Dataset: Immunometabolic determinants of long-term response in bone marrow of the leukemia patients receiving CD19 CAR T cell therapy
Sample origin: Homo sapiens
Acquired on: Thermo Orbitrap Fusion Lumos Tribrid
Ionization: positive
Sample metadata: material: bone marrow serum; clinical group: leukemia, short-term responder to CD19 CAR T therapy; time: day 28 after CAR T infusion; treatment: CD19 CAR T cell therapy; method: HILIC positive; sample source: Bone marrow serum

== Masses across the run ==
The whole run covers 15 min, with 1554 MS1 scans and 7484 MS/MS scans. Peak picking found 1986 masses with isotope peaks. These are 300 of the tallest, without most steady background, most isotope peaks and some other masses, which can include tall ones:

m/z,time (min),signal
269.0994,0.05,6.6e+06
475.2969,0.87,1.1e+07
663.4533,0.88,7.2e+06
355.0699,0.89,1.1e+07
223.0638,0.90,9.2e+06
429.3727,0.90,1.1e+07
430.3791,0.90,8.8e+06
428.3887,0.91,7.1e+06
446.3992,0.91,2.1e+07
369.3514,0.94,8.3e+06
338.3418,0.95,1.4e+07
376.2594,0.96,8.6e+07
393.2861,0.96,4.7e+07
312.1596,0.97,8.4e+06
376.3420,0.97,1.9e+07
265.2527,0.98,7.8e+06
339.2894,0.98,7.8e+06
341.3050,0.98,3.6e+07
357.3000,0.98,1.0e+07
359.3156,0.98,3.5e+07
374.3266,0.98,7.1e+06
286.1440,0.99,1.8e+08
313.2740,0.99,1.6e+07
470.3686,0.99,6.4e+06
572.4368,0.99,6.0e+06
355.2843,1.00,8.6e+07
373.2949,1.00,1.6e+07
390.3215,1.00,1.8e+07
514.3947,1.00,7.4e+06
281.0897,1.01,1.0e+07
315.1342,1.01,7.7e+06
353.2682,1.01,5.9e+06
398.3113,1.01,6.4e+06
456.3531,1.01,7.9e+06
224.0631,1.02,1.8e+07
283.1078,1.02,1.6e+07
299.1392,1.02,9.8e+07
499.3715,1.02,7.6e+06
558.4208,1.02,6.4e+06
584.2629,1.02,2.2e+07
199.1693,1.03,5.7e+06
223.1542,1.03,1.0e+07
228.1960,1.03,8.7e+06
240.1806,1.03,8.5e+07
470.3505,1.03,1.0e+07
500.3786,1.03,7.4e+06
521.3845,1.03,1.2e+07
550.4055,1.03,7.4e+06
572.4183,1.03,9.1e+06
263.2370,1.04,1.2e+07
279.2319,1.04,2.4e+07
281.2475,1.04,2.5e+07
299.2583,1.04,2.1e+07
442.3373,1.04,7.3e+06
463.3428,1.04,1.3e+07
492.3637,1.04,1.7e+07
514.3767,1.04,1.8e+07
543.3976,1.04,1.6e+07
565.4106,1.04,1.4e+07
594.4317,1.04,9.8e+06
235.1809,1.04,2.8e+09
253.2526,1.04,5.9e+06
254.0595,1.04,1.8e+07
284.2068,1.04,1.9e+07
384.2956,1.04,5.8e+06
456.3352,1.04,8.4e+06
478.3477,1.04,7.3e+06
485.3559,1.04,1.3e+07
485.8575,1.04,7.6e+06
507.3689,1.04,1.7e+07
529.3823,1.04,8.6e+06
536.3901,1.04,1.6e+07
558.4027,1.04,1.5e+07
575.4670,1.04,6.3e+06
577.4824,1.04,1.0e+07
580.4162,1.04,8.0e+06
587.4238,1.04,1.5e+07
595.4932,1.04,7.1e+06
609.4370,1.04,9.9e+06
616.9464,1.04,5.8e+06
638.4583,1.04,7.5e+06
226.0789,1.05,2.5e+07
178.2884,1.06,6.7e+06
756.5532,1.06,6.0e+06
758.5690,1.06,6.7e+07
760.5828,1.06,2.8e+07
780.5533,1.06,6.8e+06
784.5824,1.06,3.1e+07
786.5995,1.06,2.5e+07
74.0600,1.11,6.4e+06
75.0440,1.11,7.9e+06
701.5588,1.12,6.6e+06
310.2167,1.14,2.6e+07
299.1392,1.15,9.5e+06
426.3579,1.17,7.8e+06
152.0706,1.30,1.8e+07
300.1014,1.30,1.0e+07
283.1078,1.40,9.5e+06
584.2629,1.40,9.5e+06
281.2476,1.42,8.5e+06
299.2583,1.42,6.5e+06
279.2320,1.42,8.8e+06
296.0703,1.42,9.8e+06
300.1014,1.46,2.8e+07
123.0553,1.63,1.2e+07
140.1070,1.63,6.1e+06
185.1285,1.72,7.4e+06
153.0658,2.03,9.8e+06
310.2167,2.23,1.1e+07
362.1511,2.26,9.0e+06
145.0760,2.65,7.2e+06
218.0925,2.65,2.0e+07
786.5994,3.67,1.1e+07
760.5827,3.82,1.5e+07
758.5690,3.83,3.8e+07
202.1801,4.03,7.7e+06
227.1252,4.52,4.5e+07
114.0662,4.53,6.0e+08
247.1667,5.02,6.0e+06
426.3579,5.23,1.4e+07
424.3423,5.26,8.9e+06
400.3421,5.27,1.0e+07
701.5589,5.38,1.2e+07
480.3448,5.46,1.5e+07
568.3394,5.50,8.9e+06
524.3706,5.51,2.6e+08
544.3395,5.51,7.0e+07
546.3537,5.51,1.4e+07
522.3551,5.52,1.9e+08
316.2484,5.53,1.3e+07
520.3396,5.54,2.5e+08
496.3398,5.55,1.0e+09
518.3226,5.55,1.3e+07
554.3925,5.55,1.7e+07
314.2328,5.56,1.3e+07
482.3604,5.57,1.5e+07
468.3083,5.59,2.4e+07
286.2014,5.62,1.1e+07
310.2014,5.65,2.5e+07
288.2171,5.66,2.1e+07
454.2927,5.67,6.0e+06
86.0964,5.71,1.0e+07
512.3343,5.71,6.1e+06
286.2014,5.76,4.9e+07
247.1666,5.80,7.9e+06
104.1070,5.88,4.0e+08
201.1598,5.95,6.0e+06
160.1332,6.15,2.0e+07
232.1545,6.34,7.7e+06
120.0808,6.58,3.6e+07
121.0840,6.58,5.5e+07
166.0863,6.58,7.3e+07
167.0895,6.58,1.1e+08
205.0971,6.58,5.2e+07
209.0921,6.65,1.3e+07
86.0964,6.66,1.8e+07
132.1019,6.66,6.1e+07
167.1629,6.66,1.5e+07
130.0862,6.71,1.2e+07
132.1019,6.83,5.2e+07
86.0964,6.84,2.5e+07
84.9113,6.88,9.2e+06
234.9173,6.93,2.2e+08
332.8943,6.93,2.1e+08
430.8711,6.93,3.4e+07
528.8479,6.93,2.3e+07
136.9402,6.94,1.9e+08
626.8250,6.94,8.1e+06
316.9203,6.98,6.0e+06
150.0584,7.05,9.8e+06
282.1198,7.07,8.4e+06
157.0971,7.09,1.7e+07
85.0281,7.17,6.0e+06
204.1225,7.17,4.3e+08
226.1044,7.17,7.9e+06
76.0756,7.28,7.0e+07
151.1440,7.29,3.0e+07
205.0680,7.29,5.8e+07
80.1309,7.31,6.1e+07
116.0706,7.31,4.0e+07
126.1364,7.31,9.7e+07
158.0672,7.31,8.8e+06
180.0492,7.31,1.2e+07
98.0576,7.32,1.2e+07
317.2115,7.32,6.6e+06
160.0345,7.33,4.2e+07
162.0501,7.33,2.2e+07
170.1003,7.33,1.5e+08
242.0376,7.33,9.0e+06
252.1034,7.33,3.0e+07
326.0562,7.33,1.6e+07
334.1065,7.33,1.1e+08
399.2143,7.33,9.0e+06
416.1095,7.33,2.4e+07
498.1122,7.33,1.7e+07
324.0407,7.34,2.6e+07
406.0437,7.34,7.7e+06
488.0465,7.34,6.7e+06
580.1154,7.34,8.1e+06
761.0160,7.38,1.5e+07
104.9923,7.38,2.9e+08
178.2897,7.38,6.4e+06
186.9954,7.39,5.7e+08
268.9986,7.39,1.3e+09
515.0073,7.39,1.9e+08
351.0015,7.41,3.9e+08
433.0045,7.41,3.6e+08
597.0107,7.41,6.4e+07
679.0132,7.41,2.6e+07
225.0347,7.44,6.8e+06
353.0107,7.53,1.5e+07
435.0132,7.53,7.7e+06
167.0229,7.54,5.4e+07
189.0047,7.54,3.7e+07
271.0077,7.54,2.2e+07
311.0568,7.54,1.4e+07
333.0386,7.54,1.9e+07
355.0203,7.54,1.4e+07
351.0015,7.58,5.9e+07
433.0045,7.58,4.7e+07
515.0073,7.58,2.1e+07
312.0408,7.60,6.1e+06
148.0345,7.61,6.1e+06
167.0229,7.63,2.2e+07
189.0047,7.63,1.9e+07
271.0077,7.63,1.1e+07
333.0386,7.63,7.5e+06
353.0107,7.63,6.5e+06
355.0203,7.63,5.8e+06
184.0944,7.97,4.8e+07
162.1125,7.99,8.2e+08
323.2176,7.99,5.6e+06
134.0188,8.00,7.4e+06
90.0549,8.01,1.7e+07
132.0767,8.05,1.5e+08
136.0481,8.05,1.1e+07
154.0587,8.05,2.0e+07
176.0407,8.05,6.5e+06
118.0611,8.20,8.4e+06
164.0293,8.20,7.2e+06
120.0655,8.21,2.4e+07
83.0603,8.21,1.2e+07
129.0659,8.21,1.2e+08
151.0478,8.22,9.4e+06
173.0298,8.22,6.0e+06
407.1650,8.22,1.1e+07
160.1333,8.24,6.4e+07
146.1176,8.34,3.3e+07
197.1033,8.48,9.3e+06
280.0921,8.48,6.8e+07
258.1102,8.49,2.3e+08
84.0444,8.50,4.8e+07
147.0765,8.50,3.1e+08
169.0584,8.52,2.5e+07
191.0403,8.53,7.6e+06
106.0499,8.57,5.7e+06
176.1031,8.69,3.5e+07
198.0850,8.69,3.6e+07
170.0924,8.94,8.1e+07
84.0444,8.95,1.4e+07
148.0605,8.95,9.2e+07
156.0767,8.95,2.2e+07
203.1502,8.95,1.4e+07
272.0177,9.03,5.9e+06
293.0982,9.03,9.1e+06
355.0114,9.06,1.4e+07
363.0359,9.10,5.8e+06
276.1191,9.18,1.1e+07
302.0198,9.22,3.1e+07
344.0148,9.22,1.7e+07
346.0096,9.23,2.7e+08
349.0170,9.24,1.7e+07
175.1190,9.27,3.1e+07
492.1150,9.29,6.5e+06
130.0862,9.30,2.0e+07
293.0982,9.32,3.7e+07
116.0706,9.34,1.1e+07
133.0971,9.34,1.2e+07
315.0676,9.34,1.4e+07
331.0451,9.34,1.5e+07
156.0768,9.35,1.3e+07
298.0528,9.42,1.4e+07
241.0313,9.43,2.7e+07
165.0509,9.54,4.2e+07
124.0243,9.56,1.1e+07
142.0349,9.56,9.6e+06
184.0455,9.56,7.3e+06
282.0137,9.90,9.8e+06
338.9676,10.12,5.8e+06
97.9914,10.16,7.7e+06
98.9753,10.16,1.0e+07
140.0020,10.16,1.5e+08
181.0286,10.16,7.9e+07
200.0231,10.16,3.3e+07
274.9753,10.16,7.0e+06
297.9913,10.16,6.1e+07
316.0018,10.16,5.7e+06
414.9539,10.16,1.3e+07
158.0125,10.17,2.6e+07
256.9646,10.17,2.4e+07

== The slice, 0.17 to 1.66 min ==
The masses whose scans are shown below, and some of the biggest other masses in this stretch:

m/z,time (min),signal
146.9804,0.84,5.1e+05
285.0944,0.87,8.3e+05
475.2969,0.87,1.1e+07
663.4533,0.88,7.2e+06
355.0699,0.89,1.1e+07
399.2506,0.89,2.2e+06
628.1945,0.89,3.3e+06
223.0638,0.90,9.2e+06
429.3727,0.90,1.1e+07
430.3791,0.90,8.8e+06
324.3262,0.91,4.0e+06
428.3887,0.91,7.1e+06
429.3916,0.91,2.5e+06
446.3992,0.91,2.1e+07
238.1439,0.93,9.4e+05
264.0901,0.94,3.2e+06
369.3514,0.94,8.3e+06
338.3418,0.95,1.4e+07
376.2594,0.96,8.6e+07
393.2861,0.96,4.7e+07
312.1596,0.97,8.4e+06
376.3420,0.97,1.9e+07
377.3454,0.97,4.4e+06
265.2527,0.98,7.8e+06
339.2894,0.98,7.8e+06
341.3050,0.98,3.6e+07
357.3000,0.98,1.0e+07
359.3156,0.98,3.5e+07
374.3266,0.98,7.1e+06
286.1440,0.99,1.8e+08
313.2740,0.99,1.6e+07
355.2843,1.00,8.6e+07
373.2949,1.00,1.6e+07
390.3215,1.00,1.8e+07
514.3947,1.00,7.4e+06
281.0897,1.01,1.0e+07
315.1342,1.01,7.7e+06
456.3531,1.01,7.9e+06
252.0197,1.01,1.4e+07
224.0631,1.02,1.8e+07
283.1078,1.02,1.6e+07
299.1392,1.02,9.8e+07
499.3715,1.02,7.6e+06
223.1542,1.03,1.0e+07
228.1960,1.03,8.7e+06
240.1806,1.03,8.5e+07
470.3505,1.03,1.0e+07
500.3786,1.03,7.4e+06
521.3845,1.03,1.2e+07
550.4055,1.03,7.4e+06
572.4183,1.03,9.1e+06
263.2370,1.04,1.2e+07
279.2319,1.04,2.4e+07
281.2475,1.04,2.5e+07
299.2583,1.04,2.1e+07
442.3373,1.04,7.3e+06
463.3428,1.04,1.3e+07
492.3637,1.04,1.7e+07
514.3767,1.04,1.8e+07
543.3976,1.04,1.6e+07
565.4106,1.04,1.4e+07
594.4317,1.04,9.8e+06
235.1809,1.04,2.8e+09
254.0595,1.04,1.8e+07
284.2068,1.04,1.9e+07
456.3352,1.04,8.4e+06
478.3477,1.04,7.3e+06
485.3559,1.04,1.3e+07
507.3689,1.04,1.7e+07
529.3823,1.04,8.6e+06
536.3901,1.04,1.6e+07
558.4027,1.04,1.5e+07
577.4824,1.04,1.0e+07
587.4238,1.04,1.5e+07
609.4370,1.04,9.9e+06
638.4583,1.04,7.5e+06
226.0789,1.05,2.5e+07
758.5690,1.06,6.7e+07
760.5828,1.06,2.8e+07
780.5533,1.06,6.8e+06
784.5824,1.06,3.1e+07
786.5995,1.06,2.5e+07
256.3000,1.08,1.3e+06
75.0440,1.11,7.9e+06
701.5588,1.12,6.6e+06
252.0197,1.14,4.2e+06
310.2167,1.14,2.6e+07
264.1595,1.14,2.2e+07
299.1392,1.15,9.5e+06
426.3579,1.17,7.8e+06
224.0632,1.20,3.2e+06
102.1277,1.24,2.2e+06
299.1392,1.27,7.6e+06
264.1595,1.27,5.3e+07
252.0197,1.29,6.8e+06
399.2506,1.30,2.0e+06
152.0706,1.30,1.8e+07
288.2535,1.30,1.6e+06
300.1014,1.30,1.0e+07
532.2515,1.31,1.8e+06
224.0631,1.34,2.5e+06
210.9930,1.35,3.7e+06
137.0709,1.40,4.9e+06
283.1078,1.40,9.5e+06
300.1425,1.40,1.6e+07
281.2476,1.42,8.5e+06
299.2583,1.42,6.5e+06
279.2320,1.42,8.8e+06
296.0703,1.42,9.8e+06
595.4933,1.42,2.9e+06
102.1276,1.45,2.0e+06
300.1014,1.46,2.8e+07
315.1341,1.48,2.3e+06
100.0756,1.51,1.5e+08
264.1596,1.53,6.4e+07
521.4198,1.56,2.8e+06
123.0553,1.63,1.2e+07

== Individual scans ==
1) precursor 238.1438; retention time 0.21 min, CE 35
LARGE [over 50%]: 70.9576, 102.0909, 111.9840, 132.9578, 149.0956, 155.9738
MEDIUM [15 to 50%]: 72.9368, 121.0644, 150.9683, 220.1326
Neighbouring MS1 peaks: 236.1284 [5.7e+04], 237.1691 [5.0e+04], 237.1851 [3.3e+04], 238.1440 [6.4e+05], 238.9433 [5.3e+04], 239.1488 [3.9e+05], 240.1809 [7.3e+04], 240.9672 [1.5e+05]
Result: Precursor loses H2O to 220.1326. Low-mass fragments fit 149.0956 C10H13O+, 121.0644 C8H9O+, 102.0909 C5H12NO+. No formula scored well. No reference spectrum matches.

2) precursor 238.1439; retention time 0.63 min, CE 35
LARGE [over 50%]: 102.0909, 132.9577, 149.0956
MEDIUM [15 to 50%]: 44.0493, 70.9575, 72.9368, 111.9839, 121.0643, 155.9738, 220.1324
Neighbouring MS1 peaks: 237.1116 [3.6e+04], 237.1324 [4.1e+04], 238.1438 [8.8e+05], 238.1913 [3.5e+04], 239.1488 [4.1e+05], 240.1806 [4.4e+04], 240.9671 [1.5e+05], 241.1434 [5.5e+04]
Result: Precursor loses H2O to 220.1324. Low-mass fragments fit 149.0956 C10H13O+, 121.0643 C8H9O+, 102.0909 C5H12NO+, 44.0493 C2H6N+. No formula scored well. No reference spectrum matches.

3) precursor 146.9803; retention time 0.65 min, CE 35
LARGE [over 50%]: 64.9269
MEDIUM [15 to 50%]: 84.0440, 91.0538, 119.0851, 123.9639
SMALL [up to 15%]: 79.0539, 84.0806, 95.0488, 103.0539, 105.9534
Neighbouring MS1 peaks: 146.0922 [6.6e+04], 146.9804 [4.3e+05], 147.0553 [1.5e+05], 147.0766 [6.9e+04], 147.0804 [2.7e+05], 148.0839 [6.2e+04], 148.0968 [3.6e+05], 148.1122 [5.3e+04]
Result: No formula scored well. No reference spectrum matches. The spectrum may be mixed.

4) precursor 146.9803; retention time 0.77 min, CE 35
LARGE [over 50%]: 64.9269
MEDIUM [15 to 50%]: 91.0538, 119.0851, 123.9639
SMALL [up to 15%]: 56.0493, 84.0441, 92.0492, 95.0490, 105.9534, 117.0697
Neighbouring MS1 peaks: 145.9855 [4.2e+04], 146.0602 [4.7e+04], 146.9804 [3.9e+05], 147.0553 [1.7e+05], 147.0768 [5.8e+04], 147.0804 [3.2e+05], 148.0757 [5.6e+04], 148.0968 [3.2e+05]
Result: No formula scored well. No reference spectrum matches. The spectrum may be mixed.

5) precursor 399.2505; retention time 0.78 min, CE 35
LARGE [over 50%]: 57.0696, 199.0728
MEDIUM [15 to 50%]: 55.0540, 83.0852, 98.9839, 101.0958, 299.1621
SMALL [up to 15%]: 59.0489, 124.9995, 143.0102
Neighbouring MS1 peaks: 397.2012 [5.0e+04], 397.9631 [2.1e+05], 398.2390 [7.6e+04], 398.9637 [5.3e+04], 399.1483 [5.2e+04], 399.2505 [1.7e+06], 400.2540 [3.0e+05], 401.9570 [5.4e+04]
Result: [M+H]+ of C18H39O7P; best candidate, uncertain: Tri(butoxyethyl)phosphate, CCCCOCCOP(=O)(OCCOCCCC)OCCOCCCC.
Assigned peaks: 55.0540 = C4H7+ | 57.0696 = C4H9+ | 59.0489 = C3H7O+ | 83.0852 = C6H11+ | 98.9839 = H4O4P+ | 101.0958 = C6H13O+ | 124.9995 = C2H6O4P+ | 143.0102 = C2H8O5P+ | 199.0728 = C6H16O5P+
Chance of each structure for C18H39O7P [M+H]+: Tri(butoxyethyl)phosphate, CCCCOCCOP(=O)(OCCOCCCC)OCCOCCCC (55%) | other (45%)

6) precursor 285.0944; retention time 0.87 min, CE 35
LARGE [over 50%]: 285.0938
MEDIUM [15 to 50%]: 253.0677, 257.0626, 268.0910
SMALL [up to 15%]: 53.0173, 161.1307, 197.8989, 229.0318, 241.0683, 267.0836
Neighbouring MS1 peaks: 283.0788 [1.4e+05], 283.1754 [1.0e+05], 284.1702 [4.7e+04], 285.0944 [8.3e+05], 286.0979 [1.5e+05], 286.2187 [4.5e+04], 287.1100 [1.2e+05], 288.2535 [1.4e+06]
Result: Precursor loses H2O to 267.0836, C2H4 to 257.0626, CH4O to 253.0677, C4H8 to 229.0318. Candidate ion formulas, none certain: C11H18NaO7+, score 0.51; C17H17O2S+, score 0.35. The first would be C11H18O7 as [M+Na]+. If C11H18NaO7+: fragment formulas: 267.0836 C11H16NaO6+, 257.0626 C9H14NaO7+, 253.0677 C10H14NaO6+, 241.0683 C9H14NaO6+, 229.0318 C7H10NaO7+. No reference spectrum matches.

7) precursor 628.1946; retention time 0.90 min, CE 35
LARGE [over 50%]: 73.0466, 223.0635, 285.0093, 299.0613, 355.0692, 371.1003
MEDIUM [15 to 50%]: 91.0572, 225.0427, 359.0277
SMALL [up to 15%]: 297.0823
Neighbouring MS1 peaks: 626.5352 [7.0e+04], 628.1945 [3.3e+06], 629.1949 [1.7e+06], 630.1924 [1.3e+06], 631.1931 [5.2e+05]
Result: Reads as siloxane background ion.

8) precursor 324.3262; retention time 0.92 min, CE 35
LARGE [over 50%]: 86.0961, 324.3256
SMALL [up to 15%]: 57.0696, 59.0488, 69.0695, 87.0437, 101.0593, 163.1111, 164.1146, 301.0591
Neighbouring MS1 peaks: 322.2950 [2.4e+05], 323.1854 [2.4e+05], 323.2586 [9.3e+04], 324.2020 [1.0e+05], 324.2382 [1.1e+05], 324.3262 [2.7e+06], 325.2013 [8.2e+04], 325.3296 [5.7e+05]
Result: Tentatively 1-piperidin-1-ylhexadecan-1-one, CCCCCCCCCCCCCCCC(=O)N1CCCCC1 or a related isomer (C21H41NO, [M+H]+).
Assigned peaks: 57.0696 = C4H9+ | 59.0488 = C3H7O+ | 69.0695 = C5H9+ | 86.0961 = C5H12N+ | 324.3256 = C21H42NO+ precursor

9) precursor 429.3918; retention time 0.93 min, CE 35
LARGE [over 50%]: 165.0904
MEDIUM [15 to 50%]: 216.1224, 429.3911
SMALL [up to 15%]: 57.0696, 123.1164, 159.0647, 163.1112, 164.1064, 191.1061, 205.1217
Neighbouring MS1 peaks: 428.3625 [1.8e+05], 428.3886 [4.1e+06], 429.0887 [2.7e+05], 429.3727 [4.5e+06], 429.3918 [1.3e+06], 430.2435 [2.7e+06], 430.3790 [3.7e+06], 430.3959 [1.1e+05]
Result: Low-mass fragments fit 165.0904 C10H13O2+, 164.1064 C10H14NO+, 163.1112 C11H15O+, 159.0647 C7H11O4+, 123.1164 C9H15+, 57.0696 C4H9+. No formula scored well. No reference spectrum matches. The spectrum may be mixed.

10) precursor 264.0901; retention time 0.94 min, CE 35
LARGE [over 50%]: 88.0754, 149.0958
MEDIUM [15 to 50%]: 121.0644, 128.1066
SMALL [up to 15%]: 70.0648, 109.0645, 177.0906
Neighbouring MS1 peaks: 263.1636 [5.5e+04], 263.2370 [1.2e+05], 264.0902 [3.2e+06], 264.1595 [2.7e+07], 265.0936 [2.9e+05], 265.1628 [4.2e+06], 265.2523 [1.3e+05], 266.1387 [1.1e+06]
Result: Low-mass fragments fit 149.0958 C10H13O+, 128.1066 C7H14NO+, 121.0644 C8H9O+, 109.0645 C7H9O+, 88.0754 C4H10NO+, 70.0648 C4H8N+. No formula scored well. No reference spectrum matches. The spectrum may be mixed.

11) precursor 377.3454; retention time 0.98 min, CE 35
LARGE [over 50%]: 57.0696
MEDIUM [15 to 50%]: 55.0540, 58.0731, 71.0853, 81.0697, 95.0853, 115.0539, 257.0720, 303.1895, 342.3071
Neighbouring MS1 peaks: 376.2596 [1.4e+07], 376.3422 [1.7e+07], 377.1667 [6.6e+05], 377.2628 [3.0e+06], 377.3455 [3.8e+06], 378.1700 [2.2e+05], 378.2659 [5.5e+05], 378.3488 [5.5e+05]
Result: Probably MG 18:0, C21H42O4, as [M+NH4]+. What was isolated is the M+1 isotope of that ion. The spectrum may be mixed.

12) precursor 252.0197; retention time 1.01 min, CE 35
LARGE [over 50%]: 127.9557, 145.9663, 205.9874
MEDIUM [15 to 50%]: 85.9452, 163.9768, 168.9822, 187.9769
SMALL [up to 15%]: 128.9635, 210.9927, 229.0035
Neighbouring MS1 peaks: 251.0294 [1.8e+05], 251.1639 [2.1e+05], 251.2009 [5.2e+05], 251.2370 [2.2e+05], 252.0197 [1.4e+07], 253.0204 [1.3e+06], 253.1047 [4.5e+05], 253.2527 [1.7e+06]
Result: Reads as inorganic or metal-containing ion.

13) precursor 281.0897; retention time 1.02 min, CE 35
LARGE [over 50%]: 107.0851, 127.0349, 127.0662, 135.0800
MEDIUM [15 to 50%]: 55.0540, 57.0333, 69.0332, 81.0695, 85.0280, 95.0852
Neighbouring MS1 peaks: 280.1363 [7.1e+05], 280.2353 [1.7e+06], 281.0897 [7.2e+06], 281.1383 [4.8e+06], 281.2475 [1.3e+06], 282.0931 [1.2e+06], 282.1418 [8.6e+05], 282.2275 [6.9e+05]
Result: Low-mass fragments fit 135.0800 C9H11O+, 107.0851 C8H11+, 95.0852 C7H11+, 85.0280 C4H5O2+, 81.0695 C6H9+, 69.0332 C4H5O+, 57.0333 C3H5O+, 55.0540 C4H7+. Candidate ion formulas, none certain: C9H18N2O6P+, score 0.48. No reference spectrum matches.

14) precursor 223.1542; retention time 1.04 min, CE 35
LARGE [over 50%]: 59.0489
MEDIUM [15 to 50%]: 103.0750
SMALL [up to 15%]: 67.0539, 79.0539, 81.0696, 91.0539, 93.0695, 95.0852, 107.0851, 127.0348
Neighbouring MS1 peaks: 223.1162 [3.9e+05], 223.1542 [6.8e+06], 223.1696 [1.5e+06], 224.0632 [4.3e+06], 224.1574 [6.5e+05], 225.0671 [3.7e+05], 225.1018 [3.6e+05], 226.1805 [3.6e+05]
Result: Likely Tetraglyme, COCCOCCOCCOCCOC (C10H22O5, [M+H]+). Class: Organooxygen compounds.
Assigned peaks: 59.0489 = C3H7O+ (loss of C7H16O4) | 67.0539 = C5H7+ | 79.0539 = C6H7+ | 81.0696 = C6H9+ | 91.0539 = C7H7+ | 93.0695 = C7H9+ | 95.0852 = C7H11+ | 103.0750 = C5H11O2+ (loss of C5H12O3) | 107.0851 = C8H11+
Chance of each structure for C10H22O5 [M+H]+: Tetraglyme, COCCOCCOCCOCCOC (74%) | other (26%)

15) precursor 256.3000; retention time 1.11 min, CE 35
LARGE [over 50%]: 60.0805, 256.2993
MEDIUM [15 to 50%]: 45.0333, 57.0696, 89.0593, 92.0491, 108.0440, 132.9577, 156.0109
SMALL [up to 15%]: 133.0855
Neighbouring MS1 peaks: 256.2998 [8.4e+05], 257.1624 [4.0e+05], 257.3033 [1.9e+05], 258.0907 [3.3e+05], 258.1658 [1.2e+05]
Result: Ion formula C17H38N+; adduct and structure open.

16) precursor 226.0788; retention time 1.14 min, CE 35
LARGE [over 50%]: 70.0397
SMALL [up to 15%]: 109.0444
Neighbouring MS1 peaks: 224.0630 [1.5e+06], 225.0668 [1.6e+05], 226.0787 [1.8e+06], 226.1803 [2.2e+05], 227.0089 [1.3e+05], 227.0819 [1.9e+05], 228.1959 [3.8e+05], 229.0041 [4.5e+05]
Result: Tentatively 1-(2,4-difluorophenyl)-2-(1,2,4-triazol-1-yl)ethanol, OC(Cn1cncn1)c1ccc(F)cc1F or a related isomer (C10H9F2N3O, [M+H]+). A better scan would help confirm this.
Assigned peaks: 109.0444 = C7H6F+ (loss of C3H4FN3O)
Chance of each structure for C10H9F2N3O [M+H]+: 1-(2,4-difluorophenyl)-2-(1,2,4-triazol-1-yl)ethanol, OC(Cn1cncn1)c1ccc(F)cc1F (33%) | other (67%)

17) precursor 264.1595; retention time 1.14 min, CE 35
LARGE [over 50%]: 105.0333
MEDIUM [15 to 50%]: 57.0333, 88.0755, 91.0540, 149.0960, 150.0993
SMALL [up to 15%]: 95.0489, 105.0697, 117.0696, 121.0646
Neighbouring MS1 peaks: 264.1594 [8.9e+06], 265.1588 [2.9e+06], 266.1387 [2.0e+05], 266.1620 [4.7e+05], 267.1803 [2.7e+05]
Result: C15H22NO3+; most likely C15H21NO3 as [M+H]+. No structure assigned.
Assigned peaks: 57.0333 = C3H5O+ | 88.0755 = C4H10NO+ (loss of C11H12O2) | 91.0540 = C7H7+ (loss of C8H15NO3) | 95.0489 = C6H7O+ (loss of C9H15NO2) | 105.0333 = C7H5O+ (loss of C8H17NO2) | 105.0697 = C8H9+ (loss of C7H13NO3) | 117.0696 = C9H9+ (loss of C6H13NO3) | 121.0646 = C8H9O+ (loss of C7H13NO2) | 149.0960 = C10H13O+ (loss of C5H9NO2)

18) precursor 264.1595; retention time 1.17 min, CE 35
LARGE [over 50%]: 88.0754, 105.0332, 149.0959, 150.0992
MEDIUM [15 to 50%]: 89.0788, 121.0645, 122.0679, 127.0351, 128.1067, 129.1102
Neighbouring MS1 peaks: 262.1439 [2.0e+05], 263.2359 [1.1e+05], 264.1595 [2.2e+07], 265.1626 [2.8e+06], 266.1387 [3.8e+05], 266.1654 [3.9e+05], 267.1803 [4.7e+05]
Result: C15H22NO3+; most likely C15H21NO3 as [M+H]+. No structure assigned.
Assigned peaks: 88.0754 = C4H10NO+ (loss of C11H12O2) | 105.0332 = C7H5O+ (loss of C8H17NO2) | 121.0645 = C8H9O+ (loss of C7H13NO2) | 128.1067 = C7H14NO+ (loss of C8H8O2) | 149.0959 = C10H13O+ (loss of C5H9NO2)

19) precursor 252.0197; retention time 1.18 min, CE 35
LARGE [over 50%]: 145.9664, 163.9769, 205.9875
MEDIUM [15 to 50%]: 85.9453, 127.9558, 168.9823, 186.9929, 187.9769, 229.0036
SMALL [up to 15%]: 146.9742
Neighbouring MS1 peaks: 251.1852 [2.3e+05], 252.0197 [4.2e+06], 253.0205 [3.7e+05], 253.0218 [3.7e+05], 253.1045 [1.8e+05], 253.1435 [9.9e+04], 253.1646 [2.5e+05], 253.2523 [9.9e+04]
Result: Reads as inorganic or metal-containing ion.

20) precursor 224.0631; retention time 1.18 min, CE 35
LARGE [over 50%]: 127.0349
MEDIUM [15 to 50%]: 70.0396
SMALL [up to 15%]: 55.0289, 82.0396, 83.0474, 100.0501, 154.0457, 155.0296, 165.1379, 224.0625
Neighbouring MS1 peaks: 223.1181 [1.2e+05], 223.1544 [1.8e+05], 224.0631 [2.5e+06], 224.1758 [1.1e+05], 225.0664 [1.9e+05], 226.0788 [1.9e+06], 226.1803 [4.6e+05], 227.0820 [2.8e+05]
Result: Tentatively 1-(2,4-difluorophenyl)-2-(1,2,4-triazol-1-yl)ethanone, O=C(Cn1cncn1)c1ccc(F)cc1F or a related isomer (C10H7F2N3O, [M+H]+).
Assigned peaks: 82.0396 = C3H4N3+ (loss of C7H4F2O) | 100.0501 = C3H6N3O+ (loss of C7H2F2) | 127.0349 = C7H5F2+ (loss of C3H3N3O) | 154.0457 = C8H6F2N+ (loss of C2H2N2O) | 155.0296 = C8H5F2O+ (loss of C2H3N3) | 224.0625 = C10H8F2N3O+ precursor
Chance of each structure for C10H7F2N3O [M+H]+: 1-(2,4-difluorophenyl)-2-(1,2,4-triazol-1-yl)ethanone, O=C(Cn1cncn1)c1ccc(F)cc1F (31%) | 1-(2,5-difluorophenyl)-2-(1,2,4-triazol-1-yl)ethanone, O=C(Cn1cncn1)c1cc(F)ccc1F (10%) | other (59%)

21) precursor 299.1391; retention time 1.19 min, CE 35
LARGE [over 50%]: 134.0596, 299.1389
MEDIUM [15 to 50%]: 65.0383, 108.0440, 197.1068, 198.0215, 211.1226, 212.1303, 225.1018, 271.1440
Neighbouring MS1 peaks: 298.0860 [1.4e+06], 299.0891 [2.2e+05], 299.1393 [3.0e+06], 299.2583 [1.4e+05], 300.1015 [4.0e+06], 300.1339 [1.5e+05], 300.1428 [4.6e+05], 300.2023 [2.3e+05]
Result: C17H19N2O3+; most likely C17H18N2O3 as [M+H]+. No structure assigned.
Assigned peaks: 65.0383 = C5H5+ | 108.0440 = C6H6NO+ (loss of C11H13NO2) | 134.0596 = C8H8NO+ (loss of C9H11NO2) | 197.1068 = C13H13N2+ (loss of C4H6O3) | 211.1226 = C14H15N2+ (loss of C3H4O3) | 212.1303 = C14H16N2+• | 225.1018 = C14H13N2O+ (loss of C3H6O2) | 271.1440 = C16H19N2O2+ (loss of CO) | 299.1389 = C17H19N2O3+ precursor

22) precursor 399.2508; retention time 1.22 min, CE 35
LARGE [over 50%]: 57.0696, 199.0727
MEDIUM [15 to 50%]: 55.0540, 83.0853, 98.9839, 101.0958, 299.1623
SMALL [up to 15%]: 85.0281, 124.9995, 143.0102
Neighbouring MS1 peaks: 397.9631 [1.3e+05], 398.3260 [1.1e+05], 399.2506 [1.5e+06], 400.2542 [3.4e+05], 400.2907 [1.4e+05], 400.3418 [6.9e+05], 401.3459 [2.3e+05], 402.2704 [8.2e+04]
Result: [M+H]+ of C18H39O7P; best candidate, uncertain: Tri(butoxyethyl)phosphate, CCCCOCCOP(=O)(OCCOCCCC)OCCOCCCC.
Assigned peaks: 55.0540 = C4H7+ | 57.0696 = C4H9+ | 83.0853 = C6H11+ | 85.0281 = C4H5O2+ | 98.9839 = H4O4P+ | 101.0958 = C6H13O+ | 124.9995 = C2H6O4P+ | 143.0102 = C2H8O5P+ | 199.0727 = C6H16O5P+
Chance of each structure for C18H39O7P [M+H]+: Tri(butoxyethyl)phosphate, CCCCOCCOP(=O)(OCCOCCCC)OCCOCCCC (54%) | other (46%)

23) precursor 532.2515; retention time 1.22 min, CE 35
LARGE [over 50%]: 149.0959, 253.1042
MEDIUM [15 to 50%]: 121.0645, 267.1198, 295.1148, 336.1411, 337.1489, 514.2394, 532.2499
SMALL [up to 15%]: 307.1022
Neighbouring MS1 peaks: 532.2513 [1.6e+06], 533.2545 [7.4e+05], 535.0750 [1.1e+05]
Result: Precursor loses H2O to 514.2394. Candidate ion formulas, none certain: C26H39NNaO9+, score 0.81. The first would be C26H39NO9 as [M+Na]+. If C26H39NNaO9+: fragment formulas: 514.2394 C26H37NNaO8+, 337.1489 C14H25O9+, 336.1411 C15H23NNaO6+, 307.1022 C12H19O9+, 295.1148 C13H20NaO6+, 267.1198 C12H20NaO5+, 253.1042 C11H18NaO5+, 149.0959 C10H13O+, 121.0645 C8H9O+. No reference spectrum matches.

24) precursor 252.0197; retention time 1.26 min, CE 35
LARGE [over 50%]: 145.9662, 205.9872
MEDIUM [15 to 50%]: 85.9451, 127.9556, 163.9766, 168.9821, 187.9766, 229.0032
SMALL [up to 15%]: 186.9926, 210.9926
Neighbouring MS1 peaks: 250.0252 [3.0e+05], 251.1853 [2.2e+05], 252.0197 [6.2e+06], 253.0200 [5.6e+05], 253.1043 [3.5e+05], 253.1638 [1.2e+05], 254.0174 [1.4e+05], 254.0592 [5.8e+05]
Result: Reads as inorganic or metal-containing ion.

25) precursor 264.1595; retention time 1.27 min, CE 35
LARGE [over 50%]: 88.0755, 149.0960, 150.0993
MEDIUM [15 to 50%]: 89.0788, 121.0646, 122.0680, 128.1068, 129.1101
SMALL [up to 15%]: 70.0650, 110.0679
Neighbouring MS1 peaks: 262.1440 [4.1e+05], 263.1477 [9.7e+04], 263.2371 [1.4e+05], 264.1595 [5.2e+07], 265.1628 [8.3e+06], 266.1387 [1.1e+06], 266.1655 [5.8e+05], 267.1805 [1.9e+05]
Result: C15H22NO3+; most likely C15H21NO3 as [M+H]+. No structure assigned.
Assigned peaks: 70.0650 = C4H8N+ (loss of C11H14O3) | 88.0755 = C4H10NO+ (loss of C11H12O2) | 121.0646 = C8H9O+ (loss of C7H13NO2) | 128.1068 = C7H14NO+ (loss of C8H8O2) | 149.0960 = C10H13O+ (loss of C5H9NO2)
Chance of each structure for C15H21NO3 [M+H]+: 1-(4-methoxyphenyl)-2-methyl-2-morpholin-4-ylpropan-1-one, COc1ccc(C(=O)C(C)(C)N2CCOCC2)cc1 (27%) | 1-(3-methoxyphenyl)-2-methyl-2-morpholin-4-ylpropan-1-one, COc1cccc(C(=O)C(C)(C)N2CCOCC2)c1 (5%) | 2-(4-methoxyphenyl)-2-methyl-1-morpholin-4-ylpropan-1-one, COc1ccc(C(C)(C)C(=O)N2CCOCC2)cc1 (4%) | other (64%)

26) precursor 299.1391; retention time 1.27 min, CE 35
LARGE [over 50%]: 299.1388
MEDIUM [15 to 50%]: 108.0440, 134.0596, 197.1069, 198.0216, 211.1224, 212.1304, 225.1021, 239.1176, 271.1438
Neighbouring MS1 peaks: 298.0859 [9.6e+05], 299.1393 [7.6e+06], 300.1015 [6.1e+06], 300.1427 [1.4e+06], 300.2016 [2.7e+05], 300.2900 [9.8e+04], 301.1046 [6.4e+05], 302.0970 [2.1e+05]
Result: C17H19N2O3+; most likely C17H18N2O3 as [M+H]+. No structure assigned.
Assigned peaks: 108.0440 = C6H6NO+ (loss of C11H13NO2) | 134.0596 = C8H8NO+ (loss of C9H11NO2) | 197.1069 = C13H13N2+ (loss of C4H6O3) | 211.1224 = C14H15N2+ (loss of C3H4O3) | 212.1304 = C14H16N2+• | 225.1021 = C14H13N2O+ (loss of C3H6O2) | 239.1176 = C15H15N2O+ (loss of C2H4O2) | 271.1438 = C16H19N2O2+ (loss of CO) | 299.1388 = C17H19N2O3+ precursor

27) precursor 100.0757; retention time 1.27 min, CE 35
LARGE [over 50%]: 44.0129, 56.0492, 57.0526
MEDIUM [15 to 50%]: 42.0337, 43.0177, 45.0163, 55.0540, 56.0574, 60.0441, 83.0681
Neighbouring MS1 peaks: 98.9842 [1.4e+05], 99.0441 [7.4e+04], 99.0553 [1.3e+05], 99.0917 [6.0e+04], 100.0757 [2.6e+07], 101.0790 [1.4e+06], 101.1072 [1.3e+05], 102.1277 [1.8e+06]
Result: Ion formula C5H10NO+; adduct and structure open.
Assigned peaks: 42.0337 = C2H4N+ (loss of C3H6O) | 43.0177 = C2H3O+ (loss of C3H7N) | 44.0129 = CH2NO+ (loss of C4H8) | 55.0540 = C4H7+ (loss of CH3NO) | 56.0492 = C3H6N+ (loss of C2H4O) | 60.0441 = C2H6NO+ (loss of C3H4)

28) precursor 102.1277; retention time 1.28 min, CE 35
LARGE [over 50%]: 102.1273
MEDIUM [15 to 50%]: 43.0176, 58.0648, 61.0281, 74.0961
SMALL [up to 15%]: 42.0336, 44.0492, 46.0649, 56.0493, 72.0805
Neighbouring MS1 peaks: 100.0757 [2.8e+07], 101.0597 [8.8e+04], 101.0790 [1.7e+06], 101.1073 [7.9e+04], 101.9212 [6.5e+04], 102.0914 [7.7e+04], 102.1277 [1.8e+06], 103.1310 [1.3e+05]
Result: Tentatively Triethylamine, CCN(CC)CC or a related isomer (C6H15N, [M+H]+). Class: Organonitrogen compounds.
Assigned peaks: 44.0492 = C2H6N+ (loss of C4H10) | 46.0649 = C2H8N+ (loss of C4H8) | 58.0648 = C3H8N+ (loss of C3H8) | 72.0805 = C4H10N+ (loss of C2H6) | 74.0961 = C4H12N+ (loss of C2H4) | 102.1273 = C6H16N+ precursor
Chance of each structure for C6H15N [M+H]+: Triethylamine, CCN(CC)CC (49%) | other (51%)

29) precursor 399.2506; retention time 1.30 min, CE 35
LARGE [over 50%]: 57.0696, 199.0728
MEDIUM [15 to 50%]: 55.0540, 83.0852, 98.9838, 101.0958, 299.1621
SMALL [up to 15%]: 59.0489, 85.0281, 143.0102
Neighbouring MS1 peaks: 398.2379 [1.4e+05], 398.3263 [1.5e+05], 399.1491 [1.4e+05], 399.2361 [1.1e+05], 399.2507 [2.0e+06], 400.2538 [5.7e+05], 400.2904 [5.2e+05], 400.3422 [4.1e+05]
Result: [M+H]+ of C18H39O7P; best candidate, uncertain: Tri(butoxyethyl)phosphate, CCCCOCCOP(=O)(OCCOCCCC)OCCOCCCC. Class: Organic phosphoric acids and derivatives.
Assigned peaks: 55.0540 = C4H7+ | 57.0696 = C4H9+ | 59.0489 = C3H7O+ | 83.0852 = C6H11+ | 85.0281 = C4H5O2+ | 98.9838 = H4O4P+ | 101.0958 = C6H13O+ | 143.0102 = C2H8O5P+ | 199.0728 = C6H16O5P+
Chance of each structure for C18H39O7P [M+H]+: Tri(butoxyethyl)phosphate, CCCCOCCOP(=O)(OCCOCCCC)OCCOCCCC (54%) | other (46%)

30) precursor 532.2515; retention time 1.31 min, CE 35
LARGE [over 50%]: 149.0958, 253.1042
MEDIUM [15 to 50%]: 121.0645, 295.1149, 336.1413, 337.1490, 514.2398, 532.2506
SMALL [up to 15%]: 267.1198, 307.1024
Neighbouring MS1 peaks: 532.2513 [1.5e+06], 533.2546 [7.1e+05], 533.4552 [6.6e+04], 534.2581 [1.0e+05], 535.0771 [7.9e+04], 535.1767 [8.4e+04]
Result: Precursor loses H2O to 514.2398. Candidate ion formulas, none certain: C26H39NNaO9+, score 0.81. The first would be C26H39NO9 as [M+Na]+. If C26H39NNaO9+: fragment formulas: 514.2398 C26H37NNaO8+, 337.1490 C14H25O9+, 336.1413 C15H23NNaO6+, 295.1149 C13H20NaO6+, 267.1198 C12H20NaO5+, 253.1042 C11H18NaO5+, 149.0958 C10H13O+, 121.0645 C8H9O+. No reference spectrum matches.

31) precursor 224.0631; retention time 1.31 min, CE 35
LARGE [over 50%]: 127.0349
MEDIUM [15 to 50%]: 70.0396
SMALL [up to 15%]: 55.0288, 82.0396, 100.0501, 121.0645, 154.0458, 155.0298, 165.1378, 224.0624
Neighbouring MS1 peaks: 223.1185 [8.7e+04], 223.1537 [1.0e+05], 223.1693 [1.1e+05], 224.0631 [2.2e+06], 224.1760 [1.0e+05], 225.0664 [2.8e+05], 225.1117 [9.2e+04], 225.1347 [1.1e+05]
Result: Tentatively 1-(2,4-difluorophenyl)-2-(1,2,4-triazol-1-yl)ethanone, O=C(Cn1cncn1)c1ccc(F)cc1F or a related isomer (C10H7F2N3O, [M+H]+).
Assigned peaks: 55.0288 = C2H3N2+ (loss of C8H5F2NO) | 82.0396 = C3H4N3+ (loss of C7H4F2O) | 127.0349 = C7H5F2+ (loss of C3H3N3O) | 154.0458 = C8H6F2N+ (loss of C2H2N2O) | 155.0298 = C8H5F2O+ (loss of C2H3N3) | 224.0624 = C10H8F2N3O+ precursor
Chance of each structure for C10H7F2N3O [M+H]+: 1-(2,4-difluorophenyl)-2-(1,2,4-triazol-1-yl)ethanone, O=C(Cn1cncn1)c1ccc(F)cc1F (31%) | 1-(2,5-difluorophenyl)-2-(1,2,4-triazol-1-yl)ethanone, O=C(Cn1cncn1)c1cc(F)ccc1F (10%) | other (59%)

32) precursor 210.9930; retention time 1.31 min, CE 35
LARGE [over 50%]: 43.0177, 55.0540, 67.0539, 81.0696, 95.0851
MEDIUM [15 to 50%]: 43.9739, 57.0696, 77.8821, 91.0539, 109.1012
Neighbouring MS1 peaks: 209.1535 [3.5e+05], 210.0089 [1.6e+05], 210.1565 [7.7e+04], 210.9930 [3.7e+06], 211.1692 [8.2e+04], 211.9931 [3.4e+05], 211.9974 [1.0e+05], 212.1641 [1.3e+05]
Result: No formula scored well. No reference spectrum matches.

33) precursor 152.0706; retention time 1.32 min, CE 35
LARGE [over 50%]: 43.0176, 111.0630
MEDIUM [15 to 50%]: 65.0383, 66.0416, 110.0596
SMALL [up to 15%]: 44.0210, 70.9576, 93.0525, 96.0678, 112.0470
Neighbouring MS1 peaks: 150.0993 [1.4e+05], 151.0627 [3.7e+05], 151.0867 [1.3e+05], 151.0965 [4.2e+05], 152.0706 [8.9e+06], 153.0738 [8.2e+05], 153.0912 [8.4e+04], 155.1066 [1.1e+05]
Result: Ion formula C8H10NO2+; adduct and structure open. Possibly formed in the source. Some main peaks are unassigned, so the spectrum may be mixed.

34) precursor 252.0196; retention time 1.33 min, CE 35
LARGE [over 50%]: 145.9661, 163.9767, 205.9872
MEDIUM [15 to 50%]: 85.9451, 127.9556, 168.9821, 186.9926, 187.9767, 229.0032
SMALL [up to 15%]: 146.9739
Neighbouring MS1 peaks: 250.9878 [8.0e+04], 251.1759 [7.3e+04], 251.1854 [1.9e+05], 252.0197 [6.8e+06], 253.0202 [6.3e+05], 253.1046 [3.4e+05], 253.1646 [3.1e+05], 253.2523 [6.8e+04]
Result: Reads as inorganic or metal-containing ion.

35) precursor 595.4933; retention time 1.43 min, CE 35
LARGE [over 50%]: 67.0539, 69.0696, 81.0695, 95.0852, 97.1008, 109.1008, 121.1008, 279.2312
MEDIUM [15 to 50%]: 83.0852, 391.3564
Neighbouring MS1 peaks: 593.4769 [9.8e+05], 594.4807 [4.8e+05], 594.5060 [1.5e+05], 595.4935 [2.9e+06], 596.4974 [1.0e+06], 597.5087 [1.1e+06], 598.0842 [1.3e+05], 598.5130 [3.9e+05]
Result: Probably FA 36:3;O4, C36H66O6, as [M+H]+.
Assigned peaks: 67.0539 = C5H7+ | 69.0696 = C5H9+ | 81.0695 = C6H9+ | 83.0852 = C6H11+ | 95.0852 = C7H11+ | 97.1008 = C7H13+ | 109.1008 = C8H13+ | 121.1008 = C9H13+ | 279.2312 = C18H31O2+ | 391.3564 = C26H47O2+

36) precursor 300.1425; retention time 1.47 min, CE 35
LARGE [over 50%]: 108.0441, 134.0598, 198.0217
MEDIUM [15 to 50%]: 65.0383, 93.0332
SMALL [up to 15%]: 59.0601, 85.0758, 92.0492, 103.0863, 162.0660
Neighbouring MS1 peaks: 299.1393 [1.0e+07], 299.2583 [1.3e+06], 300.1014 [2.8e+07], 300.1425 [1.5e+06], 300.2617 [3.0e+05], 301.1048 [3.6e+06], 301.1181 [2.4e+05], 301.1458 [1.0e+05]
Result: Best ion formula, uncertain: C17H19N2O3+. What was isolated is the M+1 isotope of that ion. The spectrum may be mixed.

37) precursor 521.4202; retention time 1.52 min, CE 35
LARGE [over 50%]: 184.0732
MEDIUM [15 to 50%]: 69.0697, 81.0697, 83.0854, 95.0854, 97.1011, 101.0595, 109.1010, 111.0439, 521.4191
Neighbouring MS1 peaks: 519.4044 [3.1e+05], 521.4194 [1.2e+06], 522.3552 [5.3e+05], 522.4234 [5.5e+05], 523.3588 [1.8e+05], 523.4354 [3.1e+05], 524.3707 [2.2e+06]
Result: Low-mass fragments fit 111.0439 C6H7O2+, 109.1010 C8H13+, 101.0595 C5H9O2+, 97.1011 C7H13+, 95.0854 C7H11+, 83.0854 C6H11+, 81.0697 C6H9+, 69.0697 C5H9+. No formula scored well. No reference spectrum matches.

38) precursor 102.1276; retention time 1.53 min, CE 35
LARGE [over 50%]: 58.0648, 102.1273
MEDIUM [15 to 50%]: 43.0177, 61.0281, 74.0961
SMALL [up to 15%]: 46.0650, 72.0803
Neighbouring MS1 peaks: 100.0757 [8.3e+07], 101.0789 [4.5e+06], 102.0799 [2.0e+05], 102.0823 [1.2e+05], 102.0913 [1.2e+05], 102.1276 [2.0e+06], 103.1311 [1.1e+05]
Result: Tentatively Triethylamine, CCN(CC)CC or a related isomer (C6H15N, [M+H]+).
Assigned peaks: 46.0650 = C2H8N+ (loss of C4H8) | 58.0648 = C3H8N+ (loss of C3H8) | 72.0803 = C4H10N+ (loss of C2H6) | 74.0961 = C4H12N+ (loss of C2H4) | 102.1273 = C6H16N+ precursor
Chance of each structure for C6H15N [M+H]+: Triethylamine, CCN(CC)CC (49%) | other (51%)

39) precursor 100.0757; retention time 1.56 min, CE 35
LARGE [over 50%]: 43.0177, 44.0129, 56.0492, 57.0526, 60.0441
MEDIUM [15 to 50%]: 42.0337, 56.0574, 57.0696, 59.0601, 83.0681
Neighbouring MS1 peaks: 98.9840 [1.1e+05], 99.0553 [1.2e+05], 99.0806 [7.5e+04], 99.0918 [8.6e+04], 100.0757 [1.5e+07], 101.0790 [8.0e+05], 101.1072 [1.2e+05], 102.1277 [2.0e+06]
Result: Ion formula C5H10NO+; adduct and structure open.
Assigned peaks: 42.0337 = C2H4N+ (loss of C3H6O) | 43.0177 = C2H3O+ (loss of C3H7N) | 44.0129 = CH2NO+ (loss of C4H8) | 56.0492 = C3H6N+ (loss of C2H4O) | 57.0696 = C4H9+ (loss of HNCO) | 60.0441 = C2H6NO+ (loss of C3H4)

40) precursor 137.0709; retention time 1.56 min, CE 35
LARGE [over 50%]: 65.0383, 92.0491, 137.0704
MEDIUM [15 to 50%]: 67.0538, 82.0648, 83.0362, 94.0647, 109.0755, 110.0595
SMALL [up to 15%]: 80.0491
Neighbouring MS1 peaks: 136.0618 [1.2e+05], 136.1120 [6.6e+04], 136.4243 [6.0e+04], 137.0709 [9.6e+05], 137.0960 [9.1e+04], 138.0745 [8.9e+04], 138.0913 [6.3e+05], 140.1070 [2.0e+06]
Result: Ion formula C7H9N2O+; adduct and structure open.
Assigned peaks: 65.0383 = C5H5+ (loss of C2H4N2O) | 67.0538 = C5H7+ (loss of C2H2N2O) | 80.0491 = C5H6N+ (loss of C2H3NO) | 82.0648 = C5H8N+ (loss of C2HNO) | 92.0491 = C6H6N+ (loss of CH3NO) | 94.0647 = C6H8N+ (loss of HNCO) | 109.0755 = C6H9N2+ (loss of CO) | 110.0595 = C6H8NO+ (loss of HCN) | 137.0704 = C7H9N2O+ precursor

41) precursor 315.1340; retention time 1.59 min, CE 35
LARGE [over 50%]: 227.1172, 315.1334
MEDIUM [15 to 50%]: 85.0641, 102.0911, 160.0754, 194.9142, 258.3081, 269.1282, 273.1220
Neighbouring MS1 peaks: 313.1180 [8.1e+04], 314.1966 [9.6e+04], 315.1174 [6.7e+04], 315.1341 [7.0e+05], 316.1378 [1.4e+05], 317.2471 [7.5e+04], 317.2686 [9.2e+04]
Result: Ion formula C17H19N2O4+; adduct and structure open.
Assigned peaks: 85.0641 = C5H9O+ | 102.0911 = C5H12NO+ | 160.0754 = C10H10NO+ (loss of C7H9NO3) | 227.1172 = C14H15N2O+ (loss of C3H4O3) | 269.1282 = C16H17N2O2+ (loss of CH2O2) | 273.1220 = C15H17N2O3+ (loss of C2H2O) | 315.1334 = C17H19N2O4+ precursor
Chance of each structure for C17H18N2O4 [M+H]+: CC(=O)c1cn(CC(=O)N2CCCC2C(=O)O)c2ccccc12 (in silico) (6%) | CC(=O)N1C(=O)C2(c3ccccc31)C(C(=O)O)CC1CCCN12 (4%) | other (90%)

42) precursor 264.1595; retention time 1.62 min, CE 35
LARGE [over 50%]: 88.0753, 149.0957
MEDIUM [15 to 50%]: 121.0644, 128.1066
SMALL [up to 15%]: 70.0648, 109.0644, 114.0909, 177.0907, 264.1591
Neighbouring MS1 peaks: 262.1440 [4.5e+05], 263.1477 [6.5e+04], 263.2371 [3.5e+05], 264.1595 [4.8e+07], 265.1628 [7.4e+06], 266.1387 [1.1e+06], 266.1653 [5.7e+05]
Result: Ion formula C15H22NO3+; adduct and structure open. Class: Organooxygen compounds.
Assigned peaks: 70.0648 = C4H8N+ (loss of C11H14O3) | 88.0753 = C4H10NO+ (loss of C11H12O2) | 109.0644 = C7H9O+ (loss of C8H13NO2) | 121.0644 = C8H9O+ (loss of C7H13NO2) | 128.1066 = C7H14NO+ (loss of C8H8O2) | 149.0957 = C10H13O+ (loss of C5H9NO2) | 264.1591 = C15H22NO3+ precursor

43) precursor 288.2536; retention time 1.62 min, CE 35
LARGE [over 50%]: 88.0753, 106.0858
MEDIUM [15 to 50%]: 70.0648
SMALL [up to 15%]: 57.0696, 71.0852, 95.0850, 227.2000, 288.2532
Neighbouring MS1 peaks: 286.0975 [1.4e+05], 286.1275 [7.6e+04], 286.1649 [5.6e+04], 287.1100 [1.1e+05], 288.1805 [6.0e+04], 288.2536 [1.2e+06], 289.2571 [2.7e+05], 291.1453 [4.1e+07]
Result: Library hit: Lauryl diethanolamide; C16H33NO3; [M+H]+; C(O)CN(CCO)C(=O)CCCCCCCCCCC. Chain isomers are possible.
Assigned peaks: 57.0696 = C4H9+ | 70.0648 = C4H8N+ | 71.0852 = C5H11+ | 88.0753 = C4H10NO+ | 95.0850 = C7H11+ | 106.0858 = C4H12NO2+ (loss of C12H22O) | 227.2000 = C14H27O2+ (loss of C2H7NO) | 288.2532 = C16H34NO3+ precursor

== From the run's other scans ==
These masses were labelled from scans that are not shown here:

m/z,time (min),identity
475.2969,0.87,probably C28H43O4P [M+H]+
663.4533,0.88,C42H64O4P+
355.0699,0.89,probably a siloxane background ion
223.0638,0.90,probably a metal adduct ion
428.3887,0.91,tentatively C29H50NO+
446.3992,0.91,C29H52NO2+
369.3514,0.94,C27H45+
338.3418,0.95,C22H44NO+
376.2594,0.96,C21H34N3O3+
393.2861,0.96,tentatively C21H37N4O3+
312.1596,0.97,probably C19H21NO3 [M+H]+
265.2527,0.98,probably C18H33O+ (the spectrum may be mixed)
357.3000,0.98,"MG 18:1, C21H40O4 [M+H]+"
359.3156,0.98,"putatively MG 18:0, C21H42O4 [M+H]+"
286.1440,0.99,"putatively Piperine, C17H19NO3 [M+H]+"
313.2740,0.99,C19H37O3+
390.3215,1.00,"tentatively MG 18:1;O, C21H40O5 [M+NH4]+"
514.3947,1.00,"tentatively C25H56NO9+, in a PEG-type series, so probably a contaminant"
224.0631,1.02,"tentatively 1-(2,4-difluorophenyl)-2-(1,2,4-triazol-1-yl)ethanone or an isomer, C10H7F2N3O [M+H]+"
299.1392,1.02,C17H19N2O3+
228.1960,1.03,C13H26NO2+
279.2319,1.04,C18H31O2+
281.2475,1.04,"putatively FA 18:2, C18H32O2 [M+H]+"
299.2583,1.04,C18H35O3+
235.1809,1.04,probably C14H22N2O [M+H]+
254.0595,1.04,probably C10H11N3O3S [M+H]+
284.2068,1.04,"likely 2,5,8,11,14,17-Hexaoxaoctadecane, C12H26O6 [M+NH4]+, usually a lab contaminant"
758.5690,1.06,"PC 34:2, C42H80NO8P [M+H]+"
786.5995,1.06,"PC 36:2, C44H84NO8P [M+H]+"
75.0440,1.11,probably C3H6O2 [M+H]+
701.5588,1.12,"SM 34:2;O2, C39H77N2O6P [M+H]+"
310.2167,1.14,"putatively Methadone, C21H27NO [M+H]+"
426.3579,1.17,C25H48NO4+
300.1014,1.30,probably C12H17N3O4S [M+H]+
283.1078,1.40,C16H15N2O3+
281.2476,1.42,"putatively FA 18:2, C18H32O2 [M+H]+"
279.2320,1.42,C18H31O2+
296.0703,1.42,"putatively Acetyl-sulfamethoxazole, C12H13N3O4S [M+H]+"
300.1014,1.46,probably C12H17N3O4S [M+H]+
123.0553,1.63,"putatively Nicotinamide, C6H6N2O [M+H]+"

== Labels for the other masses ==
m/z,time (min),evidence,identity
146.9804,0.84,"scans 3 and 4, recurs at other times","unknown (perhaps background, or a peak's tail)"
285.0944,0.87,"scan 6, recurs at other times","unknown (perhaps background, or a peak's tail)"
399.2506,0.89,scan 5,"tentatively Tri(butoxyethyl)phosphate, C18H39O7P [M+H]+, usually a lab contaminant"
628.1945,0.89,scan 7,probably a siloxane background ion
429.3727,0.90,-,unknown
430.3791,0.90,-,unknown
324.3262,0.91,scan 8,"tentatively 1-piperidin-1-ylhexadecan-1-one or an isomer, C21H41NO [M+H]+"
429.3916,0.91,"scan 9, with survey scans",probably an isotope peak of 428.3887
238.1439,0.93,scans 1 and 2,unknown
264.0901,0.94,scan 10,unknown
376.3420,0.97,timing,probably [M+NH4]+ of the molecule that gives 359.3156 (putatively MG 18:0)
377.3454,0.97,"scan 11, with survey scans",probably an isotope peak of 376.3420
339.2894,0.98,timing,probably [M+H-H2O]+ of the molecule that gives 357.3000 (MG 18:1)
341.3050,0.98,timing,probably [M+H-H2O]+ of the molecule that gives 359.3156 (putatively MG 18:0)
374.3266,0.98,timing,probably [M+NH4]+ of the molecule that gives 357.3000 (MG 18:1)
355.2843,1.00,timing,probably [M+H-H2O]+ of the molecule that gives 390.3215 (tentatively MG 18:1;O)
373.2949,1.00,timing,probably [M+H]+ of the molecule that gives 390.3215 (tentatively MG 18:1;O)
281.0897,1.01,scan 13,unknown
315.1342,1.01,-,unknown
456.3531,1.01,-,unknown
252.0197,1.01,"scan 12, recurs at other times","probably an inorganic or metal-containing ion (perhaps background, or a peak's tail)"
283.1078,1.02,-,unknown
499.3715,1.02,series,"probably an ethoxylated polymer, in a series 44.026 Da apart in neutral mass"
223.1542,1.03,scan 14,"likely Tetraglyme, C10H22O5 [M+H]+, usually a lab contaminant"
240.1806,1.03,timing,"probably [M+NH4]+ of the molecule that gives 223.1542 (likely Tetraglyme), usually a lab contaminant"
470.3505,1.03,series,"probably an ethoxylated polymer, in a series 44.026 Da apart in neutral mass"
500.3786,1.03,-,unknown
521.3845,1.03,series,"probably an ethoxylated polymer, in a series 44.026 Da apart in neutral mass"
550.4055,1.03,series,"probably an ethoxylated polymer, in a series 44.026 Da apart in neutral mass"
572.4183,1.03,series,"probably an ethoxylated polymer, in a series 44.026 Da apart in neutral mass"
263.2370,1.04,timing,probably [M+H-H2O]+ of the molecule that gives 281.2475 (putatively FA 18:2)
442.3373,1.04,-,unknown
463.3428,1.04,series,"probably an ethoxylated polymer, in a series 44.026 Da apart in neutral mass"
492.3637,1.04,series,"probably an ethoxylated polymer, in a series 44.026 Da apart in neutral mass"
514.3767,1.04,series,"probably an ethoxylated polymer, in a series 44.026 Da apart in neutral mass"
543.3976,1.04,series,"probably an ethoxylated polymer, in a series 44.026 Da apart in neutral mass"
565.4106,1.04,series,"probably an ethoxylated polymer, in a series 44.026 Da apart in neutral mass"
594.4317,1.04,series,"probably an ethoxylated polymer, in a series 44.026 Da apart in neutral mass"
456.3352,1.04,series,"probably an ethoxylated polymer, in a series 44.026 Da apart in neutral mass"
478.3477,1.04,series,"probably an ethoxylated polymer, in a series 44.026 Da apart in neutral mass"
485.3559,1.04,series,"probably an ethoxylated polymer, in a series 44.026 Da apart in neutral mass"
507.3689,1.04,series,"probably an ethoxylated polymer, in a series 44.026 Da apart in neutral mass"
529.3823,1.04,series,"probably an ethoxylated polymer, in a series 44.026 Da apart in neutral mass"
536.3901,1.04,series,"probably an ethoxylated polymer, in a series 44.026 Da apart in neutral mass"
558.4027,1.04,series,"probably an ethoxylated polymer, in a series 44.026 Da apart in neutral mass"
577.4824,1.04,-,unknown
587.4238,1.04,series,"probably an ethoxylated polymer, in a series 44.026 Da apart in neutral mass"
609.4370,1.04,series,"probably an ethoxylated polymer, in a series 44.026 Da apart in neutral mass"
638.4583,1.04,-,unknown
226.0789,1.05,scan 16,"tentatively 1-(2,4-difluorophenyl)-2-(1,2,4-triazol-1-yl)ethanol or an isomer, C10H9F2N3O [M+H]+"
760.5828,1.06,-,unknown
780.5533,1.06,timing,probably [M+Na]+ of the molecule that gives 758.5690 (PC 34:2)
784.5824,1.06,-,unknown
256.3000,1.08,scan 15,probably C17H38N+
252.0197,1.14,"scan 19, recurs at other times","probably an inorganic or metal-containing ion (perhaps background, or a peak's tail)"
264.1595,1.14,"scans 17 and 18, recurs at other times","probably C15H21NO3 [M+H]+ (perhaps background, or a peak's tail)"
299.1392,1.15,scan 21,probably C17H18N2O3 [M+H]+
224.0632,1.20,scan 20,"tentatively 1-(2,4-difluorophenyl)-2-(1,2,4-triazol-1-yl)ethanone or an isomer, C10H7F2N3O [M+H]+"
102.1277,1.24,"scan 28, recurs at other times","tentatively Triethylamine or an isomer, C6H15N [M+H]+, usually a lab contaminant (perhaps background, or a peak's tail)"
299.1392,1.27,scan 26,probably C17H18N2O3 [M+H]+
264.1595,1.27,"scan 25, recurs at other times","probably C15H21NO3 [M+H]+ (perhaps background, or a peak's tail)"
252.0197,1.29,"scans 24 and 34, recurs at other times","probably an inorganic or metal-containing ion (perhaps background, or a peak's tail)"
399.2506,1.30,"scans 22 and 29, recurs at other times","tentatively Tri(butoxyethyl)phosphate, C18H39O7P [M+H]+, usually a lab contaminant (perhaps background, or a peak's tail)"
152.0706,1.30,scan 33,probably C8H10NO2+ (the spectrum may be mixed)
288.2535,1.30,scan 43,"putatively Lauryl diethanolamide or an isomer, C16H33NO3 [M+H]+, usually a lab contaminant"
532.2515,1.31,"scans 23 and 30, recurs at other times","unknown (perhaps background, or a peak's tail)"
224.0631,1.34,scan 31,"tentatively 1-(2,4-difluorophenyl)-2-(1,2,4-triazol-1-yl)ethanone or an isomer, C10H7F2N3O [M+H]+"
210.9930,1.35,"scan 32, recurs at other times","unknown (perhaps background, or a peak's tail)"
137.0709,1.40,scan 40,C7H9N2O+
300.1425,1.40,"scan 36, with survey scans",probably an isotope peak of 299.1392
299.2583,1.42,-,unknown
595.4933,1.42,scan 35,"likely FA 36:3;O4, C36H66O6 [M+H]+"
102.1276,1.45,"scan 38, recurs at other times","tentatively Triethylamine or an isomer, C6H15N [M+H]+, usually a lab contaminant (perhaps background, or a peak's tail)"
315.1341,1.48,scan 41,C17H19N2O4+
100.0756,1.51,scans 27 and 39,C5H10NO+
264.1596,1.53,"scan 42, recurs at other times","C15H22NO3+ (perhaps background, or a peak's tail)"
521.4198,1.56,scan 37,unknown

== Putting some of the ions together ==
- At 0.98 min, 3 masses probably come from one molecule, putatively MG 18:0 (C21H42O4): 359.3156 [M+H]+, 376.3420 [M+NH4]+ and 341.3050 [M+H-H2O]+.
- At 0.98 min, 3 masses probably come from one molecule, MG 18:1 (C21H40O4): 357.3000 [M+H]+, 374.3266 [M+NH4]+ and 339.2894 [M+H-H2O]+.
- At 1.00 min, 3 masses probably come from one molecule, tentatively MG 18:1;O (C21H40O5): 390.3215 [M+NH4]+, 373.2949 [M+H]+ and 355.2843 [M+H-H2O]+.
- At 1.03 min, 2 masses probably come from one molecule, likely Tetraglyme (C10H22O5), usually a lab contaminant: 223.1542 [M+H]+ and 240.1806 [M+NH4]+.
- At 1.04 min, 2 masses probably come from one molecule, putatively FA 18:2 (C18H32O2): 281.2475 [M+H]+ and 263.2370 [M+H-H2O]+.
- At 1.06 min, 2 masses probably come from one molecule, PC 34:2 (C42H80NO8P): 758.5690 [M+H]+ and 780.5533 [M+Na]+.